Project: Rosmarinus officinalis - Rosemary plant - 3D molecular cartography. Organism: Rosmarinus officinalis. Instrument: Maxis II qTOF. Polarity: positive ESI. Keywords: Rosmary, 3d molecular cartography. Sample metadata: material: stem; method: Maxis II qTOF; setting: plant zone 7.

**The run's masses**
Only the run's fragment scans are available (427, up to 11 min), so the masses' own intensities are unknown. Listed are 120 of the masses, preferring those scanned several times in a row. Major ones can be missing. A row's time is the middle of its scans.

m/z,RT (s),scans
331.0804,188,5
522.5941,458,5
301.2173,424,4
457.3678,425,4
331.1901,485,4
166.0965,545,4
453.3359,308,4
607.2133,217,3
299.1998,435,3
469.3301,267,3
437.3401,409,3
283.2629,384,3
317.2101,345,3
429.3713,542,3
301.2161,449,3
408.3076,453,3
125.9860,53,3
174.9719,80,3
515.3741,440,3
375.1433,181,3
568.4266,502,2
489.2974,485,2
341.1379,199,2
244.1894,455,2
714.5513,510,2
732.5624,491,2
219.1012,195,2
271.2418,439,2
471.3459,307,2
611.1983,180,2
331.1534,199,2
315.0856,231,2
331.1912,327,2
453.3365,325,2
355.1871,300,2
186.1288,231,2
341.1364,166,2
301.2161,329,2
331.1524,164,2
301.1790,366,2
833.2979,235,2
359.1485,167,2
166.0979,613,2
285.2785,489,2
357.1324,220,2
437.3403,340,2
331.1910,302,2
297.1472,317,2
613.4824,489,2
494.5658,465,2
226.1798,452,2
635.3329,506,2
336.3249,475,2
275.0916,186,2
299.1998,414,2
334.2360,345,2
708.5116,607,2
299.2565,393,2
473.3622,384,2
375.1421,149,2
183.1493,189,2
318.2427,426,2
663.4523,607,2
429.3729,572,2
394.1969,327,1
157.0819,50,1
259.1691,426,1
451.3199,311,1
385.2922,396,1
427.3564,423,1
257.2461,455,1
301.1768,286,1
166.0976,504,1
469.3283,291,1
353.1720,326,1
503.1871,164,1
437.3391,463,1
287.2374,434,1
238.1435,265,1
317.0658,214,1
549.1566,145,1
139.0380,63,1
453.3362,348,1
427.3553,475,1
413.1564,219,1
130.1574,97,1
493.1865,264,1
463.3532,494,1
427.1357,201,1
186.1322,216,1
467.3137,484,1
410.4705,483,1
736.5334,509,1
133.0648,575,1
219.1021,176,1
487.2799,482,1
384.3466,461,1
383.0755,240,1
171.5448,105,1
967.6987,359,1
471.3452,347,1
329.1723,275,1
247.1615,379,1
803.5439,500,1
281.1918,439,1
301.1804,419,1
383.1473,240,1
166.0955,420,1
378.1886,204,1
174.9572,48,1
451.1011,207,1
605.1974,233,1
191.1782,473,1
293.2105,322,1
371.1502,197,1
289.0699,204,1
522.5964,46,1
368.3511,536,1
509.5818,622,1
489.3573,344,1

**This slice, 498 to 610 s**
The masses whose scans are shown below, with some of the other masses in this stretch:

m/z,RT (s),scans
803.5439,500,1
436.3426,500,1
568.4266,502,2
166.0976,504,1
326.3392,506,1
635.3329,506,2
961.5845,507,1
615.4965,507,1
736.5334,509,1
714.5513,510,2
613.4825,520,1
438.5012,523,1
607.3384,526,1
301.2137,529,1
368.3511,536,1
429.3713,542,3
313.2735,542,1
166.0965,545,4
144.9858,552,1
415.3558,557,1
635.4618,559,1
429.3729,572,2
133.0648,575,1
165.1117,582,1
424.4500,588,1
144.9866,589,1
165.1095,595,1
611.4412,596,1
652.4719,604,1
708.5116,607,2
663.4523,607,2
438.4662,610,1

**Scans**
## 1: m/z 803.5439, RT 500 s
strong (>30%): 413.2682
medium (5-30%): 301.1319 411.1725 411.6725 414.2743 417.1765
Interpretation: Ion formula probably C48H76NaO8+.

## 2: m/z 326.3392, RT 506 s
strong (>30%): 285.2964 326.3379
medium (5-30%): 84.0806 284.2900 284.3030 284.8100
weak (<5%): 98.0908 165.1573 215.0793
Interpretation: The ion is C21H44NO+. A better scan would help confirm this. Much of the strong signal is not assigned to this ion.

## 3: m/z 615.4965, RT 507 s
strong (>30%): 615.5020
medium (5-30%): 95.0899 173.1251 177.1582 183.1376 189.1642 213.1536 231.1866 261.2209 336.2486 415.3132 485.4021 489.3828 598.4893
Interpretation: Ion formula probably C39H67O5+. A better scan would help confirm this.

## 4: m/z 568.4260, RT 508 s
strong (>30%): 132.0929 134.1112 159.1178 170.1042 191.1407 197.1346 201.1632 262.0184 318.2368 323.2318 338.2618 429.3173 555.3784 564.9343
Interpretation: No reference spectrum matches. No confident formula. Fragments with one fitting formula: 159.1178 C12H15+.

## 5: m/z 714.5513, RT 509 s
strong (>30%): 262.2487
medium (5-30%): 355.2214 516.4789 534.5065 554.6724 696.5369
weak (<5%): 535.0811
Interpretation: Ion formula probably C40H76NO9+. Much of the strong signal is not assigned to this ion.

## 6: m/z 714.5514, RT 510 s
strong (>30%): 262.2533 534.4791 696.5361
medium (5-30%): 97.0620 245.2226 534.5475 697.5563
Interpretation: A weak lead: HexCer 34:2;O3, C40H75NO9, [M+H]+.
Peaks:
696.5361 = C40H74NO8+ (loss of H2O)
534.4791 = C38H62O+•
262.2533 = C18H32N+

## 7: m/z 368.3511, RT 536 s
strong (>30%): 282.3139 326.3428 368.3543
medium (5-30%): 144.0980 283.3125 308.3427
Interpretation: The ion is C23H46NO2+.
Peaks:
368.3543 = C23H46NO2+ (precursor)
326.3428 = C21H44NO+ (loss of C2H2O)
282.3139 = C19H40N+ (loss of C4H6O2)

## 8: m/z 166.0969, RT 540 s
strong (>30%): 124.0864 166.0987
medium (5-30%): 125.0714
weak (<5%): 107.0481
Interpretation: Ion C8H12N3O+, likely [M+H]+ of C8H11N3O; structure open.
Peaks:
166.0987 = C8H12N3O+ (precursor)
125.0714 = C6H9N2O+ (loss of C2H3N)
124.0864 = C6H10N3+ (loss of C2H2O)
Possible structures for C8H11N3O [M+H]+ (probability):
0.09 CC(=O)Nc1cc(C)cc(N)n1 (in silico)
0.03 CC(=O)Nc1ccc(C)c(N)n1 (in silico)
0.03 CC(=O)Nc1nc(N)ccc1C (in silico)
0.85 none of these

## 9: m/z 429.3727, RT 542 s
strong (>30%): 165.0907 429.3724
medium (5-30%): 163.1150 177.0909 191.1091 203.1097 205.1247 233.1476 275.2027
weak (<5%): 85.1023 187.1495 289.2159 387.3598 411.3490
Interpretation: The ion is C29H49O2+.
Peaks:
429.3724 = C29H49O2+ (precursor)
387.3598 = C27H47O+ (loss of C2H2O)
289.2159 = C19H29O2+ (loss of C10H20)
275.2027 = C18H27O2+ (loss of C11H22)
187.1495 = C14H19+
177.0909 = C11H13O2+
165.0907 = C10H13O2+
85.1023 = C6H13+

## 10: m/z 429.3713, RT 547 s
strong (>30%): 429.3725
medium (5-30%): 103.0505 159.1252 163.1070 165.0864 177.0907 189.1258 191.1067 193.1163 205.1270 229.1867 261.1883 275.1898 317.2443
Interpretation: Ion formula probably C29H49O2+.

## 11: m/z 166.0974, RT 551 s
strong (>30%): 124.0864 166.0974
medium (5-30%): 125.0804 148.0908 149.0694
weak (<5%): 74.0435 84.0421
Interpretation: Ion C8H12N3O+, likely [M+H]+ of C8H11N3O; structure open. A better scan would help confirm this.
Peaks:
166.0974 = C8H12N3O+ (precursor)
124.0864 = C6H10N3+ (loss of C2H2O)
Possible structures for C8H11N3O [M+H]+ (probability):
0.07 N-(2,5-dimethylpyrimidin-4-yl)acetamide, CC(=O)Nc1nc(C)ncc1C (in silico)
0.03 CC(=O)Nc1cnc(C)nc1C (in silico)
0.03 CC(=O)Nc1nc(C)cnc1C (in silico)
0.87 none of these

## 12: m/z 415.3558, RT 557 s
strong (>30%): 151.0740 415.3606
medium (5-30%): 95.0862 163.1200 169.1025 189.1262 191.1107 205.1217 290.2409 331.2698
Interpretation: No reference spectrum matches. No confident formula. Fragments with one fitting formula: 169.1025 C13H13+, 95.0862 C7H11+.

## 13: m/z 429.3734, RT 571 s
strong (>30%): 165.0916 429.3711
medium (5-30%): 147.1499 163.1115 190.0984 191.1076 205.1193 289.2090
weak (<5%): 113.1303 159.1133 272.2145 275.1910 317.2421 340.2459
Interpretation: The ion is C29H49O2+.
Peaks:
429.3711 = C29H49O2+ (precursor)
191.1076 = C12H15O2+
165.0916 = C10H13O2+
163.1115 = C11H15O+

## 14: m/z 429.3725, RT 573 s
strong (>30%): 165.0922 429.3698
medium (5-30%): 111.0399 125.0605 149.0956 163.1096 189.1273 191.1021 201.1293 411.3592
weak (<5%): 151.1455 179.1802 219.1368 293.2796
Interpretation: The ion is C29H49O2+.
Peaks:
429.3698 = C29H49O2+ (precursor)
411.3592 = C29H47O+ (loss of H2O)
219.1368 = C14H19O2+
189.1273 = C13H17O+
179.1802 = C13H23+
165.0922 = C10H13O2+
149.0956 = C10H13O+
125.0605 = C7H9O2+

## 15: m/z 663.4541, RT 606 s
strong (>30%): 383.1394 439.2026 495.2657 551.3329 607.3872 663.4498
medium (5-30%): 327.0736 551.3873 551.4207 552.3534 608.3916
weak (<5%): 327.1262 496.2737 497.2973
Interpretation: [M+H]+ of C42H63O4P; best candidate, uncertain: Tris(2,4-di-tert-butylphenyl)phosphate, CC(C)(C)c1ccc(OP(=O)(Oc2ccc(C(C)(C)C)cc2C(C)(C)C)Oc2ccc(C(C)(C)C)cc2C(C)(C)C)c(C(C)(C)C)c1. Class: Organic phosphoric acids and derivatives.
Peaks:
663.4498 = C42H64O4P+ (precursor)
607.3872 = C38H56O4P+ (loss of C4H8)
495.2657 = C30H40O4P+ (loss of C12H24)
439.2026 = C26H32O4P+
383.1394 = C22H24O4P+
Possible structures for C42H63O4P [M+H]+ (probability):
0.63 Tris(2,4-di-tert-butylphenyl)phosphate, CC(C)(C)c1ccc(OP(=O)(Oc2ccc(C(C)(C)C)cc2C(C)(C)C)Oc2ccc(C(C)(C)C)cc2C(C)(C)C)c(C(C)(C)C)c1
0.37 none of these

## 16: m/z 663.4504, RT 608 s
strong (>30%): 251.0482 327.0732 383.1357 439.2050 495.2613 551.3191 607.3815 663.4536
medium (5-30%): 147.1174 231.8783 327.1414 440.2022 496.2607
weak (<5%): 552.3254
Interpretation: The ion is C42H64O4P+. A better scan would help confirm this.

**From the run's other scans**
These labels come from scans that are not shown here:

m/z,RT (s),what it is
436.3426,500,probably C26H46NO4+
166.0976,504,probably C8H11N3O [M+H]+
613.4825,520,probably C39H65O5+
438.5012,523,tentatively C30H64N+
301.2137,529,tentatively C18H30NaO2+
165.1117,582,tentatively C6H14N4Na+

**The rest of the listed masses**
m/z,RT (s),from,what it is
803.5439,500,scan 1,tentatively C48H76NaO8+
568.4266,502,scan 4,unlabelled
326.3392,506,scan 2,probably C21H44NO+ (the spectrum may be mixed)
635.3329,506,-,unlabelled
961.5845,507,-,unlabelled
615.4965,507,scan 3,tentatively C39H67O5+
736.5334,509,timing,probably [M+Na]+ of the molecule that gives 714.5513 (tentatively HexCer 34:2;O3)
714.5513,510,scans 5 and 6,"tentatively HexCer 34:2;O3, C40H75NO9 [M+H]+"
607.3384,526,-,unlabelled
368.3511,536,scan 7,C23H46NO2+
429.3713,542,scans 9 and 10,C29H49O2+
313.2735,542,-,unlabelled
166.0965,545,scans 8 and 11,probably C8H11N3O [M+H]+
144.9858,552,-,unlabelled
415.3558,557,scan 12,unlabelled
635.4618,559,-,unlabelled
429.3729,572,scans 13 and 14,C29H49O2+
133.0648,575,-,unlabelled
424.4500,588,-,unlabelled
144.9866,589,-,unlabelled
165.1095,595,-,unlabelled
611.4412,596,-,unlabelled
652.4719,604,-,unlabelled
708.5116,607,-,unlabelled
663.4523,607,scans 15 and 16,"tentatively Tris(2,4-di-tert-butylphenyl)phosphate, C42H63O4P [M+H]+, usually a lab contaminant"
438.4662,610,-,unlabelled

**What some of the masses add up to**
- At 510 s, 2 masses probably come from one molecule, tentatively HexCer 34:2;O3 (C40H75NO9): 714.5513 [M+H]+ and 736.5334 [M+Na]+.